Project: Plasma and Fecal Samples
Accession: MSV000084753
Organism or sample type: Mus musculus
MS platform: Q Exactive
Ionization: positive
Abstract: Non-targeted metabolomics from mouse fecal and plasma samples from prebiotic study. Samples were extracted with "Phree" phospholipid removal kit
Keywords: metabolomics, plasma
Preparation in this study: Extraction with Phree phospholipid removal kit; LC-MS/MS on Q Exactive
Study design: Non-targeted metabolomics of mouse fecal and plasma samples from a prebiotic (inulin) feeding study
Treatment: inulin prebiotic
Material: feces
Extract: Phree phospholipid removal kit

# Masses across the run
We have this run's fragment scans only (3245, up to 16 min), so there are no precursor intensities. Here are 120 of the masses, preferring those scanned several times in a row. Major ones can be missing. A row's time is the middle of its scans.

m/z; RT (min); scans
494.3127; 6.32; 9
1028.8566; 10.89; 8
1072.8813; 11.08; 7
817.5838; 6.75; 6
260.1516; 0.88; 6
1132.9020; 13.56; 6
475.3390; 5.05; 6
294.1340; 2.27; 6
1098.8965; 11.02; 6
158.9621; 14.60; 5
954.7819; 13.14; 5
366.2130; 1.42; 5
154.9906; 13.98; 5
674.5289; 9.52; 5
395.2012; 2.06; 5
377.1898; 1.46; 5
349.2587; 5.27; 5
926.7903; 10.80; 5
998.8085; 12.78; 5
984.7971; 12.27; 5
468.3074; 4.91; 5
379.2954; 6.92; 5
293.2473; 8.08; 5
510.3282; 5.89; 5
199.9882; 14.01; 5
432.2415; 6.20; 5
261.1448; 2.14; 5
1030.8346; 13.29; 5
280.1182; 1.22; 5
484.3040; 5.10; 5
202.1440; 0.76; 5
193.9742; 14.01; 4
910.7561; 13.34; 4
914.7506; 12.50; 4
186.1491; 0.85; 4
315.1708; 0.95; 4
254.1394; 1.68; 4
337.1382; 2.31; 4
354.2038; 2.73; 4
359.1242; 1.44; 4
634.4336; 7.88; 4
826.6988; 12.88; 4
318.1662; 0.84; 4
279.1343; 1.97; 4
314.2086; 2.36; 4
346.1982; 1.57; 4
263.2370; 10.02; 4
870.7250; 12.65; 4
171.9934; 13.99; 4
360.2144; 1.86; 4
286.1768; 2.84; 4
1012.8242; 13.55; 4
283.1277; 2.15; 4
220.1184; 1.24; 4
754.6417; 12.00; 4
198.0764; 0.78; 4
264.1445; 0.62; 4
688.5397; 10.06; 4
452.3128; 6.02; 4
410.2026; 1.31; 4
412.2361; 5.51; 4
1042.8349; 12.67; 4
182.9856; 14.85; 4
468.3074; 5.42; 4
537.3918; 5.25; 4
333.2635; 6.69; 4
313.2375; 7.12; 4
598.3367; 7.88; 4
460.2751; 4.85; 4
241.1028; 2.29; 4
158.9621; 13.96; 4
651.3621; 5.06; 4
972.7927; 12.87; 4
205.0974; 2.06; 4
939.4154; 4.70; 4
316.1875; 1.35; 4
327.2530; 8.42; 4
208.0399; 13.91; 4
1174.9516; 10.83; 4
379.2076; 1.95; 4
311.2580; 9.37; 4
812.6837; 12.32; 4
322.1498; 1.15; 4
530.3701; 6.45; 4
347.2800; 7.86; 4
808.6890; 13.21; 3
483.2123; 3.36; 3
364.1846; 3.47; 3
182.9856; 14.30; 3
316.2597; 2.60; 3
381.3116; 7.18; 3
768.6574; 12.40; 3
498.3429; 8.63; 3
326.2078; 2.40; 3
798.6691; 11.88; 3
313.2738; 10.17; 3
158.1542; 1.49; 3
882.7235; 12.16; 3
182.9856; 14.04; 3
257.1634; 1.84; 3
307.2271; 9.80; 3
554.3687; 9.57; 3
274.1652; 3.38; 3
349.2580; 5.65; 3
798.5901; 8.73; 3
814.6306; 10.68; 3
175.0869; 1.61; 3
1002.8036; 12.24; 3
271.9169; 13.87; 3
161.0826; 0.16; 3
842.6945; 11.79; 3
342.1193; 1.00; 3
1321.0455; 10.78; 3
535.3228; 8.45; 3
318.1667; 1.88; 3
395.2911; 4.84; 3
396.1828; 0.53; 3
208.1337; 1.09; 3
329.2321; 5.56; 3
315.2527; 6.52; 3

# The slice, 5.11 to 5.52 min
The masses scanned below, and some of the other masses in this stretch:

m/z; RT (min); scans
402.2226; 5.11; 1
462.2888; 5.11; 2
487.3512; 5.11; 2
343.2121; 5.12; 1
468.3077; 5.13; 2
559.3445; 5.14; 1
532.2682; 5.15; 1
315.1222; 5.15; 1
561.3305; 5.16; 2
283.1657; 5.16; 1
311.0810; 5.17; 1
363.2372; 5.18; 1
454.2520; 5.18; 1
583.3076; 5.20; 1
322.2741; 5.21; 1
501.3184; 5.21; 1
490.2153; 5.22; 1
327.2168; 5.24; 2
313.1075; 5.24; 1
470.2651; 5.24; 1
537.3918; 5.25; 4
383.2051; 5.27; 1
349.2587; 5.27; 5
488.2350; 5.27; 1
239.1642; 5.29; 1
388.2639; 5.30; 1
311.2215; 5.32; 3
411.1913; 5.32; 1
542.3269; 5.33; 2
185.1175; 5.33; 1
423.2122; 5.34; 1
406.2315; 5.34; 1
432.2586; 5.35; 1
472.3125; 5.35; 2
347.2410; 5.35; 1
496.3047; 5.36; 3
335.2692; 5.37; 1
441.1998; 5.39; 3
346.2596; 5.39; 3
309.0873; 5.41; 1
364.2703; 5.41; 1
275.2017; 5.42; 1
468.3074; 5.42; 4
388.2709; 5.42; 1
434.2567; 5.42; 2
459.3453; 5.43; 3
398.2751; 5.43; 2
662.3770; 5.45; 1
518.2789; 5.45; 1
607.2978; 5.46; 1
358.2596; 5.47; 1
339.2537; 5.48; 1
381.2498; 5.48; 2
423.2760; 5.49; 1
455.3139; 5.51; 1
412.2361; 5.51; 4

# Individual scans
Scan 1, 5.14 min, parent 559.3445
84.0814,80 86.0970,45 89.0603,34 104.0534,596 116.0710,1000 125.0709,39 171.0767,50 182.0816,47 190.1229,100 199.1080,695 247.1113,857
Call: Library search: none. No formula scored well. Fragments with one fitting formula: 171.0767 C7H11N2O3+, 116.0710 C5H10NO2+, 84.0814 C5H10N+.

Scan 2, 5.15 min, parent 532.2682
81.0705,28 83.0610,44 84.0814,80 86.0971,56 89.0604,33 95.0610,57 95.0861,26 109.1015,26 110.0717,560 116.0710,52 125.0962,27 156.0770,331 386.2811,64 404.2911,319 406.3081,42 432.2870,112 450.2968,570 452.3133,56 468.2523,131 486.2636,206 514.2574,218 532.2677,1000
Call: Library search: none. Tentative formulas, best first: C24H42N3O8S+, score 0.46. Precursor loses H2O to 514.2574, CH2O2 to 486.2636, CH2O2 + H2O to 468.2523. Fragments with one fitting formula: 156.0770 C6H10N3O2+, 116.0710 C5H10NO2+, 95.0610 C5H7N2+, 89.0604 C4H9O2+, 86.0971 C5H12N+, 84.0814 C5H10N+, 83.0610 C4H7N2+.

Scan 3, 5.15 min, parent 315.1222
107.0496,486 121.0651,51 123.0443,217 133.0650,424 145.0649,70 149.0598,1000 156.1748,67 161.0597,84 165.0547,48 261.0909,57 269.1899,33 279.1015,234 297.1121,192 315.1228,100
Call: Ion C18H19O5+, likely [M+H]+ of C18H18O5; structure open. Confidence 0.98.
Chance of each structure for C18H18O5 [M+H]+:
- 4-Hydroxyenterolactone, O=C1OCC(Cc2cccc(O)c2)C1Cc1ccc(O)c(O)c1 23%
- 4'-Hydroxyenterolactone, O=C1OCC(Cc2ccc(O)c(O)c2)C1Cc1cccc(O)c1 20%
- 5-Hydroxyenterolactone, O=C1OCC(Cc2cccc(O)c2)C1Cc1cc(O)cc(O)c1 6%
- 2'-Hydroxyenterolactone, O=C1OCC(Cc2cccc(O)c2O)C1Cc1cccc(O)c1 5%
- other 46%
Peaks:
- 107.0496 C7H7O+
- 121.0651 C8H9O+ (C10H10O4 lost)
- 123.0443 C7H7O2+ (C11H12O3 lost)
- 133.0650 C9H9O+ (C9H10O4 lost)
- 145.0649 C10H9O+ (C8H10O4 lost)
- 149.0598 C9H9O2+ (C9H10O3 lost)
- 161.0597 C10H9O2+ (C8H10O3 lost)
- 165.0547 C9H9O3+ (C9H10O2 lost)
- 261.0909 C18H13O2+ (3 H2O lost)
- 279.1015 C18H15O3+ (2 H2O lost)
- 297.1121 C18H17O4+ (H2O lost)
- 315.1228 precursor

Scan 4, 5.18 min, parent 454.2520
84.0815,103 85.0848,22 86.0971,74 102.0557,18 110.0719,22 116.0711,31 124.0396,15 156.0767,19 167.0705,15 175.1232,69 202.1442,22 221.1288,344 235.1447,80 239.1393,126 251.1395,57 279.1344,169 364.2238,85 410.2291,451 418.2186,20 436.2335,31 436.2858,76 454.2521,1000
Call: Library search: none. No formula scored well. Fragments with one fitting formula: 116.0711 C5H10NO2+, 86.0971 C5H12N+, 84.0815 C5H10N+.

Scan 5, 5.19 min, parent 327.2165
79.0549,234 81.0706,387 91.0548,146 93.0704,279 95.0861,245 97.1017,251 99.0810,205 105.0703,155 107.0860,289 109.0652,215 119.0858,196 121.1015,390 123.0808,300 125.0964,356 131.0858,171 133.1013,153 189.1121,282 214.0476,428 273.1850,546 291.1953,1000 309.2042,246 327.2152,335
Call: Ion C18H31O5+, likely [M+H]+ of C18H30O5; structure open. Confidence 0.80.
Peaks:
- 79.0549 C6H7+
- 81.0706 C6H9+
- 91.0548 C7H7+
- 93.0704 C7H9+
- 95.0861 C7H11+
- 97.1017 C7H13+
- 99.0810 C6H11O+
- 105.0703 C8H9+
- 107.0860 C8H11+
- 109.0652 C7H9O+
- 119.0858 C9H11+
- 121.1015 C9H13+
- 123.0808 C8H11O+
- 125.0964 C8H13O+
- 131.0858 C10H11+
- 133.1013 C10H13+ (C8H18O5 lost)
- 189.1121 C9H17O4+ (C9H14O lost)
- 273.1850 C18H25O2+ (3 H2O lost)
- 291.1953 C18H27O3+ (2 H2O lost)
- 327.2152 precursor

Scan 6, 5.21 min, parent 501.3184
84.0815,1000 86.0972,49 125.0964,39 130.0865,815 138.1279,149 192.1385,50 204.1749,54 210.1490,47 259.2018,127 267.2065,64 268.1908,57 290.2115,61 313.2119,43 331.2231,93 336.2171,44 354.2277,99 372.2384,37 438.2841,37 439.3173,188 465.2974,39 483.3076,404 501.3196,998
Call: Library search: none. Tentative formulas, best first: C25H45N2O8+, score 0.65. The first would be C25H44N2O8 as [M+H]+. Assuming C25H45N2O8+: peaks explained: 483.3076 C25H43N2O7+, 439.3173 C24H43N2O5+, 354.2277 C19H32NO5+, 336.2171 C19H30NO4+, 331.2231 C16H31N2O5+, 313.2119 C16H29N2O4+, 290.2115 C18H28NO2+, 268.1908 C15H26NO3+, 267.2065 C15H27N2O2+, 259.2018 C13H27N2O3+, 210.1490 C12H20NO2+, 204.1749 C14H22N+, 192.1385 C12H18NO+, 138.1279 C9H16N+, 130.0865 C6H12NO2+, 86.0972 C5H12N+, 84.0815 C5H10N+. Precursor loses H2O to 483.3076.

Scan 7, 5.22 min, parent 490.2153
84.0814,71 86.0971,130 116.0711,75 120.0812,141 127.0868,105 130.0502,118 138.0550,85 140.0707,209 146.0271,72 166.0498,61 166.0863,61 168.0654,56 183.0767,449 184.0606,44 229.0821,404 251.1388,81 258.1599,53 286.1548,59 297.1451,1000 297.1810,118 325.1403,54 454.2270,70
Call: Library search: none. Tentative formulas, best first: C19H32N5O10+, score 0.12. Fragments with one fitting formula: 130.0502 C5H8NO3+, 127.0868 C6H11N2O+, 120.0812 C8H10N+, 116.0711 C5H10NO2+, 86.0971 C5H12N+, 84.0814 C5H10N+.

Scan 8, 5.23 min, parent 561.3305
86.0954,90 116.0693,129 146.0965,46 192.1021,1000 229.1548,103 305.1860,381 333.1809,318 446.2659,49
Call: Best ion formula, uncertain: C29H45N4O7+. Confidence 0.62.
Peaks:
- 146.0965 C10H12N+
- 192.1021 C11H14NO2+
- 229.1548 C11H21N2O3+
- 305.1860 C17H25N2O3+
- 333.1809 C18H25N2O4+
- 446.2659 C24H36N3O5+ (C5H9NO2 lost)

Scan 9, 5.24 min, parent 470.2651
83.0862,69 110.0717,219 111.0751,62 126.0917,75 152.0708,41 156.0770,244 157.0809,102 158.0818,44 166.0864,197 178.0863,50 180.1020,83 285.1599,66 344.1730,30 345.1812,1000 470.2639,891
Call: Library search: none. Tentative formulas, best first: C26H36N3O5+, score 0.37. Fragments with one fitting formula: 156.0770 C6H10N3O2+, 126.0917 C7H12NO+, 83.0862 C6H11+.

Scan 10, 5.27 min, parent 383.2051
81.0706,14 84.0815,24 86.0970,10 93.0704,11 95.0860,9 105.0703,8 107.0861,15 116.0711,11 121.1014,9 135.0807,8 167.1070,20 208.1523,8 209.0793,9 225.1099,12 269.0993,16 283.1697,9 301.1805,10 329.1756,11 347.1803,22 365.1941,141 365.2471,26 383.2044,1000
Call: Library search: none. Tentative formulas, best first: C19H28N4NaO3+, score 0.19; C14H32N4O6P+, score 0.10. Precursor loses H2O to 365.1941. Fragments with one fitting formula: 135.0807 C9H11O+, 121.1014 C9H13+, 116.0711 C5H10NO2+, 107.0861 C8H11+, 105.0703 C8H9+, 95.0860 C7H11+, 93.0704 C7H9+, 86.0970 C5H12N+, 84.0815 C5H10N+, 81.0706 C6H9+.

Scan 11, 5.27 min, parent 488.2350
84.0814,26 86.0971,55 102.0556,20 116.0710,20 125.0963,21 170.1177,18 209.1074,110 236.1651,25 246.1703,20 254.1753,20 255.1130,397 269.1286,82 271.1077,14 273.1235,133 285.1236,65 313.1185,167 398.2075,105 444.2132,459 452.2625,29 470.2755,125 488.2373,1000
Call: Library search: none. No formula scored well. Fragments with one fitting formula: 86.0971 C5H12N+, 84.0814 C5H10N+.

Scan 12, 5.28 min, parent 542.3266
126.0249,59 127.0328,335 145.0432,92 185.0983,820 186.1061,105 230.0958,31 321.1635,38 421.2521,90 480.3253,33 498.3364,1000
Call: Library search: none. Tentative formulas, best first: C27H48N3O6S+, score 0.09. Precursor loses CO2 to 498.3364.

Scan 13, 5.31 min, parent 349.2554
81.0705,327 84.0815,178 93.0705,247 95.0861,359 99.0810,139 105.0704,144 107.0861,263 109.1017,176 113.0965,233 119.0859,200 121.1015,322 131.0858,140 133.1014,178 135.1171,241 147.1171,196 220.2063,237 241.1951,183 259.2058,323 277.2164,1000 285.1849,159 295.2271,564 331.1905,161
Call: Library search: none. No formula scored well. Fragments with one fitting formula: 147.1171 C11H15+, 135.1171 C10H15+, 133.1014 C10H13+, 131.0858 C10H11+, 121.1015 C9H13+, 119.0859 C9H11+, 113.0965 C7H13O+, 109.1017 C8H13+, 107.0861 C8H11+, 105.0704 C8H9+, 99.0810 C6H11O+, 95.0861 C7H11+, 93.0705 C7H9+, 84.0815 C5H10N+, 81.0705 C6H9+.

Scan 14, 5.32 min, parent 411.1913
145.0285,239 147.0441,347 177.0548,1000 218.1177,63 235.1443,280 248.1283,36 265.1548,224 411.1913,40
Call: [M+H]+ of C23H26N2O5, probably COc1cc(C=CC(=O)NCCCCNC(=O)C=Cc2ccc(O)cc2)ccc1O. Confidence 0.73.
Chance of each structure for C23H26N2O5 [M+H]+:
- COc1cc(C=CC(=O)NCCCCNC(=O)C=Cc2ccc(O)cc2)ccc1O 73%
- Coumaroyl feruloylputrescine, COc1cc(C=CC(=O)N(CCCCN)C(=O)C=Cc2ccc(O)cc2)ccc1O 4%
- other 23%
Peaks:
- 145.0285 C9H5O2+
- 147.0441 C9H7O2+ coumaroyl acylium
- 177.0548 C10H9O3+ feruloyl acylium
- 218.1177 C13H16NO2+ (*CCCCNC(=O)C=Cc1ccc(O)cc1)
- 235.1443 C13H19N2O2+ (*NCCCCNC(=O)C=Cc1ccc(O)cc1)
- 265.1548 C14H21N2O3+ (C9H6O2 lost)
- 411.1913 precursor

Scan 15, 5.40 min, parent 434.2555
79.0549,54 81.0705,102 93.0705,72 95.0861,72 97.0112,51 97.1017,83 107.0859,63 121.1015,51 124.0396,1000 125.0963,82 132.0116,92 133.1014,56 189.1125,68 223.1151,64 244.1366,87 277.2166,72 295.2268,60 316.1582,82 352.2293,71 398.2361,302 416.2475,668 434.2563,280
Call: Ion C21H40NO6S+, likely [M+H]+ of C21H39NO6S; structure open. Confidence 0.88.
Peaks:
- 79.0549 C6H7+
- 81.0705 C6H9+
- 93.0705 C7H9+
- 95.0861 C7H11+
- 97.0112 C5H5S+
- 97.1017 C7H13+
- 107.0859 C8H11+
- 121.1015 C9H13+
- 124.0396 C6H6NO2+
- 125.0963 C8H13O+
- 132.0116 C4H6NO2S+
- 133.1014 C10H13+
- 189.1125 C9H17O4+
- 223.1151 C13H19OS+
- 244.1366 C12H22NO2S+ (C9H18O4 lost)
- 277.2166 C18H29O2+
- 295.2268 C18H31O3+ (C3H9NO3S lost)
- 316.1582 C15H26NO4S+ (C6H14O2 lost)
- 398.2361 C21H36NO4S+ (2 H2O lost)
- 416.2475 C21H38NO5S+ (H2O lost)
- 434.2563 precursor

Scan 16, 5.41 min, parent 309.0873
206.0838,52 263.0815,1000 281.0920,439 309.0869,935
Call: [M+H]+ of C17H12N2O4, probably Flazin, O=C(O)c1cc2c([nH]c3ccccc32)c(-c2ccc(CO)o2)n1. Confidence 0.76.
Chance of each structure for C17H12N2O4 [M+H]+:
- Flazin, O=C(O)c1cc2c([nH]c3ccccc32)c(-c2ccc(CO)o2)n1 76%
- other 24%
Peaks:
- 263.0815 C16H11N2O2+ (CH2O2 lost)
- 281.0920 C16H13N2O3+ (CO lost)
- 309.0869 precursor

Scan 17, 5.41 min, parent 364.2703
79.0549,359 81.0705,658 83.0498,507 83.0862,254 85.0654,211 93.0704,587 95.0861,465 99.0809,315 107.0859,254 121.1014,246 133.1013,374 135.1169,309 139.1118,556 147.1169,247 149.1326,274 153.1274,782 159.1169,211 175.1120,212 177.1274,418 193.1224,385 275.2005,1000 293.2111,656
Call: Tentatively the lipid FA 18:1;O4 (C18H34O6, [M+NH4]+). Confidence 0.58.
Peaks:
- 79.0549 C6H7+
- 81.0705 C6H9+
- 83.0498 C5H7O+
- 83.0862 C6H11+
- 85.0654 C5H9O+
- 93.0704 C7H9+
- 95.0861 C7H11+
- 99.0809 C6H11O+
- 107.0859 C8H11+
- 121.1014 C9H13+
- 133.1013 C10H13+
- 135.1169 C10H15+
- 139.1118 C9H15O+
- 147.1169 C11H15+
- 149.1326 C11H17+
- 153.1274 C10H17O+
- 159.1169 C12H15+
- 175.1120 C12H15O+
- 177.1274 C12H17O+
- 193.1224 C12H17O2+
- 275.2005 C18H27O2+
- 293.2111 C18H29O3+

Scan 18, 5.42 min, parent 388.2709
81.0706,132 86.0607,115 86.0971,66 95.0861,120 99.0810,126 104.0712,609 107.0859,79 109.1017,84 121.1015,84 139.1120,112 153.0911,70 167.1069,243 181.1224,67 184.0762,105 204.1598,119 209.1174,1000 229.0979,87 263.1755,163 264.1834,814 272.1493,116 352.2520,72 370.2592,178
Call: Best ion formula, uncertain: C20H38NO6+. This scan alone may not settle the call. Confidence 0.64.
Peaks:
- 81.0706 C6H9+
- 86.0607 C4H8NO+
- 86.0971 C5H12N+
- 95.0861 C7H11+
- 99.0810 C6H11O+
- 104.0712 C4H10NO2+
- 107.0859 C8H11+
- 109.1017 C8H13+
- 121.1015 C9H13+
- 139.1120 C9H15O+
- 153.0911 C9H13O2+
- 167.1069 C10H15O2+
- 181.1224 C11H17O2+
- 184.0762 C12H10NO+
- 204.1598 C10H22NO3+ (C10H16O3 lost)
- 209.1174 C12H17O3+
- 272.1493 C13H22NO5+ (C7H16O lost)
- 370.2592 C20H36NO5+ (H2O lost)

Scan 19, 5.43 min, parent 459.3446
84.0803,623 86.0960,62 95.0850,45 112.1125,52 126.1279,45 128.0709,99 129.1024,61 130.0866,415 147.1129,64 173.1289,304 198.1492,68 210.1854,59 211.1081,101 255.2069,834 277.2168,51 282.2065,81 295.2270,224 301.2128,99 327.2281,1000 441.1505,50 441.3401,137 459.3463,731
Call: Ion C24H47N2O6+, likely [M+H]+ of C24H46N2O6; structure open. Confidence 0.73. Likely class: Carboxylic acids and derivatives.
Peaks:
- 84.0803 C5H10N+
- 86.0960 C5H12N+
- 95.0850 C7H11+
- 112.1125 C7H14N+
- 126.1279 C8H16N+
- 128.0709 C6H10NO2+
- 129.1024 C6H13N2O+
- 130.0866 C6H12NO2+
- 147.1129 C6H15N2O2+
- 173.1289 C8H17N2O2+
- 198.1492 C11H20NO2+
- 210.1854 C13H24NO+
- 211.1081 C10H15N2O3+
- 255.2069 C14H27N2O2+
- 282.2065 C16H28NO3+ (C8H19NO3 lost)
- 295.2270 C18H31O3+ (C6H16N2O3 lost)
- 301.2128 C15H29N2O4+ (C9H18O2 lost)
- 327.2281 C17H31N2O4+ (C7H16O2 lost)
- 459.3463 precursor

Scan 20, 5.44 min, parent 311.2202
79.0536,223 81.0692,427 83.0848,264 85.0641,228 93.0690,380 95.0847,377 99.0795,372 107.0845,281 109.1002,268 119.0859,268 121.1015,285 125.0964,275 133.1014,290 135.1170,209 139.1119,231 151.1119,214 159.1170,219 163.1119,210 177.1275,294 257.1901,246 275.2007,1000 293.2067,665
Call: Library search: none. No formula scored well. Precursor loses 2 H2O to 275.2007. Fragments with one fitting formula: 139.1119 C9H15O+, 135.1170 C10H15+, 133.1014 C10H13+, 125.0964 C8H13O+, 121.1015 C9H13+, 119.0859 C9H11+.

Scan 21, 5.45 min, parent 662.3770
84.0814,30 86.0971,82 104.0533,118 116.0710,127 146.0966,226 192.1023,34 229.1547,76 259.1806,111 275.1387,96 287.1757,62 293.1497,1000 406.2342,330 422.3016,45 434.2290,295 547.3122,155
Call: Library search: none. No formula scored well. Fragments with one fitting formula: 146.0966 C10H12N+, 116.0710 C5H10NO2+, 86.0971 C5H12N+.

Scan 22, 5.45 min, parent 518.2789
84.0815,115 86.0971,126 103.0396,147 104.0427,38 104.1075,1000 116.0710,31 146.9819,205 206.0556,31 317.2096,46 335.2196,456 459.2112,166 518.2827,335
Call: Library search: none. No formula scored well. Fragments with one fitting formula: 104.1075 C5H14NO+, 103.0396 C4H7O3+, 86.0971 C5H12N+, 84.0815 C5H10N+.

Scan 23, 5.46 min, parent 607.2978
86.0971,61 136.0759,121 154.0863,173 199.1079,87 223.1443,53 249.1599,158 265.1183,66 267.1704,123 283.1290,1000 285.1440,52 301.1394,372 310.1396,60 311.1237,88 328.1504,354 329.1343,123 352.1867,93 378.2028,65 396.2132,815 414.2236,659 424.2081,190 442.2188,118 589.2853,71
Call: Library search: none. Tentative formulas, best first: C29H43N4O10+, score 0.20. Fragments with one fitting formula: 86.0971 C5H12N+.

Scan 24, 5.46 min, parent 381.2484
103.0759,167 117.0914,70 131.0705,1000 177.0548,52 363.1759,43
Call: Best ion formula, uncertain: C18H37O8+. Confidence 0.61.
Chance of each structure for C18H36O8 [M+H]+:
- CC(O)COC(C)COC(C)COC(C)COC(C)COC(C)C(=O)O (in silico) 13%
- other 87%
Peaks:
- 103.0759 C5H11O2+
- 117.0914 C6H13O2+
- 131.0705 C6H11O3+
- 177.0548 C10H9O3+

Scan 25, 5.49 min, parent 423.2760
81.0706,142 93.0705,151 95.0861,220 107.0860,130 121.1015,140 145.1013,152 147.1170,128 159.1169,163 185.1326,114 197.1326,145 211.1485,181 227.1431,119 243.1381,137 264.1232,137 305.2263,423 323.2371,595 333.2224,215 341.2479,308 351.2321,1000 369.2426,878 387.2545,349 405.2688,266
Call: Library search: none. Tentative formulas, best first: C25H35N4O2+, score 0.32. Precursor loses 2 H2O to 387.2545. Fragments with one fitting formula: 159.1169 C12H15+, 147.1170 C11H15+, 145.1013 C11H13+, 121.1015 C9H13+, 107.0860 C8H11+, 95.0861 C7H11+, 93.0705 C7H9+, 81.0706 C6H9+.

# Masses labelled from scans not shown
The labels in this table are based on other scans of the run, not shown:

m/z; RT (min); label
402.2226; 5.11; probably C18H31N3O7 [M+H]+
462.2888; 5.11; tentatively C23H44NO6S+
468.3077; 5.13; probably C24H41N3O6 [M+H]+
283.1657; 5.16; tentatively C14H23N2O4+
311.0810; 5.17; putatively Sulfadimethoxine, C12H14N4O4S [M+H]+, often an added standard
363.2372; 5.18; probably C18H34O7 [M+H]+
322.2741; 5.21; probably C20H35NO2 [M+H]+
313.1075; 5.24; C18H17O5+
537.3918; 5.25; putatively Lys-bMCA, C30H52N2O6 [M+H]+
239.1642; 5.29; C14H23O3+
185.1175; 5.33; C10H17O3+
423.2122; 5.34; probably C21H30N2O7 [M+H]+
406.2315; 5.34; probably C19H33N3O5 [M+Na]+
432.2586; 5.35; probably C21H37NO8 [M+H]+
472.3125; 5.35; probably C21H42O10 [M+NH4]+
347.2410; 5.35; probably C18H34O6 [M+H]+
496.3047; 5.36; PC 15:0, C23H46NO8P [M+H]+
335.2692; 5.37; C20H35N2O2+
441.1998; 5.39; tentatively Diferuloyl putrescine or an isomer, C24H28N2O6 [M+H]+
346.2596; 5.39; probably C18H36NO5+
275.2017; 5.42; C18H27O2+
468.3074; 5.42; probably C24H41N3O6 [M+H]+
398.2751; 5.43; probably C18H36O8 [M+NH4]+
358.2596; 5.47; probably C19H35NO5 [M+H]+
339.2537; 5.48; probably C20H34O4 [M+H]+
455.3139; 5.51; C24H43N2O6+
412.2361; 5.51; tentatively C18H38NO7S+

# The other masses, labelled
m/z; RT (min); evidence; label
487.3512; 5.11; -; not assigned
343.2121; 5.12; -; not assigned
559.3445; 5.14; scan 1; not assigned
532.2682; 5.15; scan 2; not assigned
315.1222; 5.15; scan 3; probably C18H18O5 [M+H]+
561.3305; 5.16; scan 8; tentatively C29H45N4O7+
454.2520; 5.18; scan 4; not assigned
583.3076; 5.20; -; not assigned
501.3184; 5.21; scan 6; not assigned
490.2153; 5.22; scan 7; not assigned
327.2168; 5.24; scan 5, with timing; probably [M+H-2H2O]+ of the molecule that gives 363.2372 (C18H34O7)
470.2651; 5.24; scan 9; not assigned
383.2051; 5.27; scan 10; not assigned
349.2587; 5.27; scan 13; not assigned
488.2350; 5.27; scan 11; not assigned
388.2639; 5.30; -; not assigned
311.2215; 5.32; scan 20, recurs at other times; not assigned (perhaps background, or a peak's tail)
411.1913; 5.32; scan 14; likely COc1cc(C=CC(=O)NCCCCNC(=O)C=Cc2ccc(O)cc2)ccc1O, C23H26N2O5 [M+H]+
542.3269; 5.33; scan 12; not assigned
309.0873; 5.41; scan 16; likely Flazin, C17H12N2O4 [M+H]+
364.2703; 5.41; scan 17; tentatively FA 18:1;O4, C18H34O6 [M+NH4]+
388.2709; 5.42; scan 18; tentatively C20H38NO6+
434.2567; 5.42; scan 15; probably C21H39NO6S [M+H]+
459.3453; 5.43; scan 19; probably C24H46N2O6 [M+H]+
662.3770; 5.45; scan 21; not assigned
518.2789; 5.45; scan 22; not assigned
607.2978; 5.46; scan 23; not assigned
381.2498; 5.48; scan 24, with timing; probably [M+H]+ of the molecule that gives 398.2751 (C18H36O8)
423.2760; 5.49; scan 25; not assigned

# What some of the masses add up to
- At 5.18 min, 2 masses probably come from one molecule, C18H34O7: 363.2372 [M+H]+ and 327.2168 [M+H-2H2O]+.
- At 5.43 min, 2 masses probably come from one molecule, C18H36O8: 398.2751 [M+NH4]+ and 381.2498 [M+H]+.